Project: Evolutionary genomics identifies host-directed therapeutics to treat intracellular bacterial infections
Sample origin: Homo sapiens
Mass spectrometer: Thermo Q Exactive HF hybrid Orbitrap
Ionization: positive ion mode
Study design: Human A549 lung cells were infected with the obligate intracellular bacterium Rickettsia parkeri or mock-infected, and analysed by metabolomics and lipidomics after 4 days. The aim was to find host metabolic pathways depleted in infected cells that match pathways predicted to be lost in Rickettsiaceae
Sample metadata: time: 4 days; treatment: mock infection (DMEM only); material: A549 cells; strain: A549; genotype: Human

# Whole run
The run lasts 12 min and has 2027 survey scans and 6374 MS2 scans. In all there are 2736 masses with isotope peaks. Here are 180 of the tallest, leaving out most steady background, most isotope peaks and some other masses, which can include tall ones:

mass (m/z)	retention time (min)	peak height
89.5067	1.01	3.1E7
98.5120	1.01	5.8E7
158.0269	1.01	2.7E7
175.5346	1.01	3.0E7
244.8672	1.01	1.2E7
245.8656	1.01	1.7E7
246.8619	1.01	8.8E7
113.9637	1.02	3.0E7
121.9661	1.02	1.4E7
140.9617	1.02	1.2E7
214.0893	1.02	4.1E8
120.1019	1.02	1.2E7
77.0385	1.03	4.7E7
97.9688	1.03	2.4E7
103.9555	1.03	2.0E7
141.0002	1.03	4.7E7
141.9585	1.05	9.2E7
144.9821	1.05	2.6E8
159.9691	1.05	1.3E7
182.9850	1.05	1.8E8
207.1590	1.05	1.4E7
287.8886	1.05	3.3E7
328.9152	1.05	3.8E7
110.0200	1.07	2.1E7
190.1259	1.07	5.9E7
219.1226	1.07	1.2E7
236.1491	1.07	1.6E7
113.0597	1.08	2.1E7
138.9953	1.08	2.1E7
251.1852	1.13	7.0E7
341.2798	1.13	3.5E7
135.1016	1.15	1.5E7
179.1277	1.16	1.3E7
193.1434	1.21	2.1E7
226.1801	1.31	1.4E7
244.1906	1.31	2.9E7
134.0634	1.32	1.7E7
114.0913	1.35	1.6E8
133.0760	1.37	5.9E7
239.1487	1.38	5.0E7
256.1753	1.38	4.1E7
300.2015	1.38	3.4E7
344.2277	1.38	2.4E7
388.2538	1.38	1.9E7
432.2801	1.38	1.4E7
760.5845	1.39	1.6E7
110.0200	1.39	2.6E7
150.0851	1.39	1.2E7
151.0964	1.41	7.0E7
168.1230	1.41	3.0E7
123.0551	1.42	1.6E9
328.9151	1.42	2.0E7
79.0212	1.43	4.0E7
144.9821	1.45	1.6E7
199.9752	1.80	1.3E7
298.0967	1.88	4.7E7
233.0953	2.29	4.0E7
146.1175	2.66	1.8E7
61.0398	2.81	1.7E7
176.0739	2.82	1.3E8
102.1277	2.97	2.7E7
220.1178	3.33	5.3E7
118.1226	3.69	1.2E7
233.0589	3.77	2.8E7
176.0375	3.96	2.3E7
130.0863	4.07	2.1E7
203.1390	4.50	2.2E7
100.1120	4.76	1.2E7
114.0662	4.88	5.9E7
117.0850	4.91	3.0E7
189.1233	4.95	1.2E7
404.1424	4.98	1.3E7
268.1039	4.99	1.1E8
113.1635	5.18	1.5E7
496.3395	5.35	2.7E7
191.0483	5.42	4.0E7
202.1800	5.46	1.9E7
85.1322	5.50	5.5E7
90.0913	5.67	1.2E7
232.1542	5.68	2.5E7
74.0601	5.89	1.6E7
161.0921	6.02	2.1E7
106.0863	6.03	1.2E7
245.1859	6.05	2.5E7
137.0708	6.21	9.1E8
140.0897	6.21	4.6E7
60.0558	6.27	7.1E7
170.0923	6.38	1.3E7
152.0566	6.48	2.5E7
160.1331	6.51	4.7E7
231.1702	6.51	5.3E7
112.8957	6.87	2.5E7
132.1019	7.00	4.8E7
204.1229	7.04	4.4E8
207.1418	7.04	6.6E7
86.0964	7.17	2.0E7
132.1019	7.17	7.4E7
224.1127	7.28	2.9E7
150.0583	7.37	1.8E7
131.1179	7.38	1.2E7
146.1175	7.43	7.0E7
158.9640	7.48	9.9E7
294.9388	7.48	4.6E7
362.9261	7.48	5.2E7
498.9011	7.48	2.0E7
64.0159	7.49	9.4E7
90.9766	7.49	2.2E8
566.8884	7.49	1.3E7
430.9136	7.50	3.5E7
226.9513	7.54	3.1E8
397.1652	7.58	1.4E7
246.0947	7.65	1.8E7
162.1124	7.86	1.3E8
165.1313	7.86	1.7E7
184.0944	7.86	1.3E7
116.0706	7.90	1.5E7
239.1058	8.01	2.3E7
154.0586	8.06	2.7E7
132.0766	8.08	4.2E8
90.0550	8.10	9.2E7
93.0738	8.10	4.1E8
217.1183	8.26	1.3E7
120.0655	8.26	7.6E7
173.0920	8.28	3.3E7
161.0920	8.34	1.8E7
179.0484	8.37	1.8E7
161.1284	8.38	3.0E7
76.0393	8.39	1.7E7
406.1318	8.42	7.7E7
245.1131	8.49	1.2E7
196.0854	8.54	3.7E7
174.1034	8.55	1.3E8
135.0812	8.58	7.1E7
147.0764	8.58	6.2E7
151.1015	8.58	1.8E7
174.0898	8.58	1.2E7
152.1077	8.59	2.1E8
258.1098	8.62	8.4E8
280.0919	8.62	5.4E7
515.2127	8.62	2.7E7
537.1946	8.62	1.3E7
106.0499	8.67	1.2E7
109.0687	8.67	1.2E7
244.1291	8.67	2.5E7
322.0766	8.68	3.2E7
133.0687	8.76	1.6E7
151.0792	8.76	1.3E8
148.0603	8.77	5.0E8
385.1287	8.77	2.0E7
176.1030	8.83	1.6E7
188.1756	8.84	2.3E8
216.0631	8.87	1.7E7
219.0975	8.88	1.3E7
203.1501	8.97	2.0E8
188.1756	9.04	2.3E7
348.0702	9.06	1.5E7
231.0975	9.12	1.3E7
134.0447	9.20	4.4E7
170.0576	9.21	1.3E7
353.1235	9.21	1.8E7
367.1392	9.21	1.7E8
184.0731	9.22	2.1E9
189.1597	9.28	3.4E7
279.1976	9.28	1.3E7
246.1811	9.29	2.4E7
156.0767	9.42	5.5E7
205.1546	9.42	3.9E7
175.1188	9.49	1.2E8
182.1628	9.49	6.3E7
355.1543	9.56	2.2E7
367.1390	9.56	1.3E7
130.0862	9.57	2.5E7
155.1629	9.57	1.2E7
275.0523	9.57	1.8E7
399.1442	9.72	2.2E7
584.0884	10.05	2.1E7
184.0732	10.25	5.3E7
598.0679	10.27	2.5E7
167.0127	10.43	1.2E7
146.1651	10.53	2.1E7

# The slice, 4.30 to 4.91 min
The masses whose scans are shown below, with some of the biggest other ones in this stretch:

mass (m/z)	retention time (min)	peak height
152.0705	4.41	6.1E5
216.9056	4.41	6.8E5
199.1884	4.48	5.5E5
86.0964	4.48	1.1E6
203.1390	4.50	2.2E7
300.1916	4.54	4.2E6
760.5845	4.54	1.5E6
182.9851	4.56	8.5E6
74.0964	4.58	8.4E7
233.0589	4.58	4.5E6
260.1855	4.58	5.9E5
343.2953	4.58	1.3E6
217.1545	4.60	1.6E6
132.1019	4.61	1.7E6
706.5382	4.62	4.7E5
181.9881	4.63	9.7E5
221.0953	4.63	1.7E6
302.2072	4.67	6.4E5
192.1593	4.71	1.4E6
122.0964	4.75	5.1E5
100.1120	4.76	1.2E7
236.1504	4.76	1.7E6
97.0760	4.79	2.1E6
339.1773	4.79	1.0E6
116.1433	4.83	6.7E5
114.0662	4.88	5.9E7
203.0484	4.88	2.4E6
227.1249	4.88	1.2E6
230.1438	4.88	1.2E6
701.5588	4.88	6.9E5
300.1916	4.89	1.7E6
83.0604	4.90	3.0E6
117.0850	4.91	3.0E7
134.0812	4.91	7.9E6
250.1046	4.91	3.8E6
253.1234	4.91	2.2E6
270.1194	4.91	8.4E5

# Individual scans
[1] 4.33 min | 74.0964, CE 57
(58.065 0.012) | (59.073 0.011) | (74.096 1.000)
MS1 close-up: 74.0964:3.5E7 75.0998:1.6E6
The ion is C4H12N+. Likely class: Organonitrogen compounds. May be an in-source fragment.
Fragment ions:
  58.065 C3H8N+ (CH4 lost)
  74.096 precursor

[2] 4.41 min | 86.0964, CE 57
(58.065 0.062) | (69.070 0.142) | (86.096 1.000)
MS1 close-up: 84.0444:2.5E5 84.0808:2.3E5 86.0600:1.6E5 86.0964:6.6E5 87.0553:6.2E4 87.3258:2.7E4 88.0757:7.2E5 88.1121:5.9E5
The ion is C5H12N+. May be an in-source fragment.
Fragment ions:
  58.065 C3H8N+ (C2H4 lost)
  69.070 C5H9+ (NH3 lost)
  86.096 precursor

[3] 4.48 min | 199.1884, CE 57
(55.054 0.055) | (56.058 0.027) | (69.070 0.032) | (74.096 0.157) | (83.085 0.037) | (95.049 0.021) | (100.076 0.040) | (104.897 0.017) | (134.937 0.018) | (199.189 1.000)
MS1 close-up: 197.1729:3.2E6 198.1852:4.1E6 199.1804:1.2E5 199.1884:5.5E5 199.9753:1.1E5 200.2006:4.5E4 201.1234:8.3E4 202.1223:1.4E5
[M+H]+ of C12H23NO; best candidate, uncertain: Azacyclotridecan-2-one, O=C1CCCCCCCCCCCN1. What was isolated is the M+1 isotope of that ion.

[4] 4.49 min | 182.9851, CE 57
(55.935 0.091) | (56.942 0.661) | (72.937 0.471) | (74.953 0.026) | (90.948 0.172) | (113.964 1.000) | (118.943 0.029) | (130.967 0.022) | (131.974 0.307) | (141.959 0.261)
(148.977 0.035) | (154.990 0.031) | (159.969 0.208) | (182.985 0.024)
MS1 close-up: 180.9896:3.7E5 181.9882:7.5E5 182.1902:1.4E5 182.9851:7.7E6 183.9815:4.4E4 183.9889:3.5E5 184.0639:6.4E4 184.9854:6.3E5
Likely inorganic or metal-containing ion.

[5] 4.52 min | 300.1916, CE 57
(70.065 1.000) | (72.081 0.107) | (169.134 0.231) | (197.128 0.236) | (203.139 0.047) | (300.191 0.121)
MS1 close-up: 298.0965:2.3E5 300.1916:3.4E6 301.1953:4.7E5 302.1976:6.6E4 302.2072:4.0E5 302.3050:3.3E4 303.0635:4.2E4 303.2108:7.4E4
Likely formula C14H25N3O4 ([M+H]+, ion C14H26N3O4+). Likely class: Carboxylic acids and derivatives.
Fragment ions:
  70.065 C4H8N+
  72.081 C4H10N+
  169.134 C9H17N2O+
  197.128 C10H17N2O2+
  203.139 C9H19N2O3+ (C5H7NO lost)
  300.191 precursor

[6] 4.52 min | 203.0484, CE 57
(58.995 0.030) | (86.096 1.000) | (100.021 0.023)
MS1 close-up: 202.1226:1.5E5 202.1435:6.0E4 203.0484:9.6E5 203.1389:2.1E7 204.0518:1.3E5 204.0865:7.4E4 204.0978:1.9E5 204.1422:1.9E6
The ion is C7H11N2O3S+. A better scan would help confirm this. Some main peaks are unassigned, so the spectrum may be mixed. The spectrum may be mixed.

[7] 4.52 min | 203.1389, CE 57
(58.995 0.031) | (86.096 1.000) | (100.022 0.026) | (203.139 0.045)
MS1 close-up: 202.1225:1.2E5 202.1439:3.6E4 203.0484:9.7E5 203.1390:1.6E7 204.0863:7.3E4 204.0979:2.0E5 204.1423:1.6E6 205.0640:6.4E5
The ion is C9H19N2O3+. Likely class: Carboxylic acids and derivatives.
Fragment ions:
  86.096 C5H12N+
  203.139 precursor
Chance of each structure for C9H18N2O3 [M+H]+:
  Leu-ala, CC(C)CC(N)C(=O)NC(C)C(=O)O (0.24)
  Ala-Leu, CC(C)CC(NC(=O)C(C)N)C(=O)O (0.04)
  something else (0.72)

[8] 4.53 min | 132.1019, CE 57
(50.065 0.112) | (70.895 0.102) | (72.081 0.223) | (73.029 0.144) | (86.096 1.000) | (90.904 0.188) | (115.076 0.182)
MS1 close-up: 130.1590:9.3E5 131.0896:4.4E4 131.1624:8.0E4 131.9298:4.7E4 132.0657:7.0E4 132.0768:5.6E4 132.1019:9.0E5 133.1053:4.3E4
Likely formula C6H13NO2 ([M+H]+, ion C6H14NO2+). Likely class: Carboxylic acids and derivatives.
Fragment ions:
  72.081 C4H10N+ (C2H4O2 lost)
  73.029 C3H5O2+ (C3H9N lost)
  86.096 C5H12N+ (CH2O2 lost)
  115.076 C6H11O2+ (NH3 lost)
Chance of each structure for C6H13NO2 [M+H]+:
  Leucine, CC(C)CC(N)C(=O)O (0.46)
  something else (0.54)

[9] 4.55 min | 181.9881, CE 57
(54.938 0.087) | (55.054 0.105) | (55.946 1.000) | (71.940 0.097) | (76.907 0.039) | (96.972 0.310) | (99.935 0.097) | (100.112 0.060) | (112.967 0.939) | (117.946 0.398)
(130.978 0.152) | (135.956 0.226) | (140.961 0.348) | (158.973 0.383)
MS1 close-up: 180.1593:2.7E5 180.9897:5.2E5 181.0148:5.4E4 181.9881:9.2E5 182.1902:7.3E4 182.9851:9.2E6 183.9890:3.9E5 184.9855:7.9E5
Likely inorganic or metal-containing ion.

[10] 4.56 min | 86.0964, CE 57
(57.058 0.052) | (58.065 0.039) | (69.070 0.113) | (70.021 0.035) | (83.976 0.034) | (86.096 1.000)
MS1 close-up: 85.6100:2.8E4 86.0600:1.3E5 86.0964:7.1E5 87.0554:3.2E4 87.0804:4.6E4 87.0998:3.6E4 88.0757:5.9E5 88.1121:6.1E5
The ion is C5H12N+.
Fragment ions:
  58.065 C3H8N+ (C2H4 lost)
  69.070 C5H9+ (NH3 lost)
  86.096 precursor

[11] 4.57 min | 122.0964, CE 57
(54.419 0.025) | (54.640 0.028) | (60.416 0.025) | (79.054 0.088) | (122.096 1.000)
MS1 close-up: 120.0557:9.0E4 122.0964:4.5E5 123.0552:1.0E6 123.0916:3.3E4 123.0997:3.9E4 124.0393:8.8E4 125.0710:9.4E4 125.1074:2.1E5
The ion is C8H12N+. A better scan would help confirm this.
Fragment ions:
  79.054 C6H7+ (C2H5N lost)
  122.096 precursor

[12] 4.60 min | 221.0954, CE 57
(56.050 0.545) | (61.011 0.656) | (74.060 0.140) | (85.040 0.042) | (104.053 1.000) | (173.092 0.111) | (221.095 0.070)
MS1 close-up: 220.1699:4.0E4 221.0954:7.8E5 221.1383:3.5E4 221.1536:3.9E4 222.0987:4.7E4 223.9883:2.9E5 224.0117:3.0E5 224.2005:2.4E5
Likely formula C8H16N2O3S ([M+H]+, ion C8H17N2O3S+). Likely class: Carboxylic acids and derivatives.
Fragment ions:
  56.050 C3H6N+
  61.011 C2H5S+
  74.060 C3H8NO+
  85.040 C3H5N2O+
  104.053 C4H10NS+
  173.092 C7H13N2O3+ (CH4S lost)
  221.095 precursor
Chance of each structure for C8H16N2O3S [M+H]+:
  H-Met-Ala-OH, CSCCC(N)C(=O)NC(C)C(=O)O (0.43)
  Alanyl-methionine, CSCCC(NC(=O)C(C)N)C(=O)O (0.21)
  something else (0.36)

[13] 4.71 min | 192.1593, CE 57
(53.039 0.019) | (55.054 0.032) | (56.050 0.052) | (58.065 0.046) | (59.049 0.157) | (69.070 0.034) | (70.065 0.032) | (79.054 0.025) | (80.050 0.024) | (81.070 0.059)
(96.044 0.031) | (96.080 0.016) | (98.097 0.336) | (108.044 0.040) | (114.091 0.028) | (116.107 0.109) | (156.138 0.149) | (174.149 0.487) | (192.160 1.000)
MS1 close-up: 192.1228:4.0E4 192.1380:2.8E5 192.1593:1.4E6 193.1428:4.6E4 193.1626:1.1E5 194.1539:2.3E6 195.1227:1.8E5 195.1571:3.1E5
Level 2: Triisopropanolamine | C9H21NO3 | [M+H]+ | CC(O)CN(CC(C)O)CC(C)O Regioisomers cannot be ruled out by MS2.
Fragment ions:
  55.054 C4H7+
  56.050 C3H6N+
  58.065 C3H8N+
  59.049 C3H7O+
  69.070 C5H9+
  70.065 C4H8N+
  79.054 C6H7+
  81.070 C6H9+
  96.080 C6H10N+
  98.097 C6H12N+
  114.091 C6H12NO+
  116.107 C6H14NO+ (C3H8O2 lost)
  156.138 C9H18NO+ (2 H2O lost)
  174.149 C9H20NO2+ (H2O lost)
  192.160 precursor

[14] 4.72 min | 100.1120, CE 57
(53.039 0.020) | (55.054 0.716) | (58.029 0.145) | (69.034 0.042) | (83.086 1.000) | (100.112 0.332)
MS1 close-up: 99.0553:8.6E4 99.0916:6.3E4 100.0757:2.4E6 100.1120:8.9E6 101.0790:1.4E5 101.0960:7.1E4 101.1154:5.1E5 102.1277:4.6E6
Cyclohexylamine, C6H13N, [M+H]+, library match (level 2). SMILES NC1CCCCC1. (Organic nitrogen compounds > Organonitrogen compounds).
Fragment ions:
  55.054 C4H7+ (C2H7N lost)
  83.086 C6H11+ (NH3 lost)
  100.112 precursor

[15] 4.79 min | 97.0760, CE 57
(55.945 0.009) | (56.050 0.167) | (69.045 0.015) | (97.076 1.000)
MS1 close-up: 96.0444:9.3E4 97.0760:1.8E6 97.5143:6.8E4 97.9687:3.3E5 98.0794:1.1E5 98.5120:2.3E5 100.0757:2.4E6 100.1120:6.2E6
The ion is C5H9N2+. Likely class: Azoles.
Fragment ions:
  56.050 C3H6N+ (C2H3N lost)
  69.045 C3H5N2+ (C2H4 lost)
  97.076 precursor

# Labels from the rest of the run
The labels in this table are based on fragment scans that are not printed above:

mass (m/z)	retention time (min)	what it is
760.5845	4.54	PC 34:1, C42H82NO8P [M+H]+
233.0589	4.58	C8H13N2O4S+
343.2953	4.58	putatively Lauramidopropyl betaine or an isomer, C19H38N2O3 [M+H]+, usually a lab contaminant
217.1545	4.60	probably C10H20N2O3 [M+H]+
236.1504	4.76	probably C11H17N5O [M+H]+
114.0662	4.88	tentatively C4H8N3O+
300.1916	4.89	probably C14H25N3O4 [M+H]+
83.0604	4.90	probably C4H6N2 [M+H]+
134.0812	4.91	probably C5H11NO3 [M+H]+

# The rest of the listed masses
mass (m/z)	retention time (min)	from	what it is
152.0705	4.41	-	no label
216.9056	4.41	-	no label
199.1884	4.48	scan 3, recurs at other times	perhaps an isotope peak of C12H24NO+ (perhaps background, or a peak's tail)
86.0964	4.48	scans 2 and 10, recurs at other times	C5H12N+ (perhaps background, or a peak's tail)
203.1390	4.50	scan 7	C9H19N2O3+
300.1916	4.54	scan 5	probably C14H25N3O4 [M+H]+
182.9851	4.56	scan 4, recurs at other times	probably an inorganic or metal-containing ion (perhaps background, or a peak's tail)
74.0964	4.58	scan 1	C4H12N+
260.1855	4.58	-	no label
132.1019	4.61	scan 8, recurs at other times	probably C6H13NO2 [M+H]+ (perhaps background, or a peak's tail)
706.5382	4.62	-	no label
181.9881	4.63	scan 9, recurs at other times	probably an inorganic or metal-containing ion (perhaps background, or a peak's tail)
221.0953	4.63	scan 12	probably C8H16N2O3S [M+H]+
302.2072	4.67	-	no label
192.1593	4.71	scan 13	putatively Triisopropanolamine, C9H21NO3 [M+H]+, usually a lab contaminant
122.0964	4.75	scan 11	probably C8H12N+
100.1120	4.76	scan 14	putatively Cyclohexylamine, C6H13N [M+H]+, usually a lab contaminant
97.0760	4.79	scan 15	C5H9N2+
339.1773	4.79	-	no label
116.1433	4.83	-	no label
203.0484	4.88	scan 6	probably C7H11N2O3S+ (the spectrum may be mixed)
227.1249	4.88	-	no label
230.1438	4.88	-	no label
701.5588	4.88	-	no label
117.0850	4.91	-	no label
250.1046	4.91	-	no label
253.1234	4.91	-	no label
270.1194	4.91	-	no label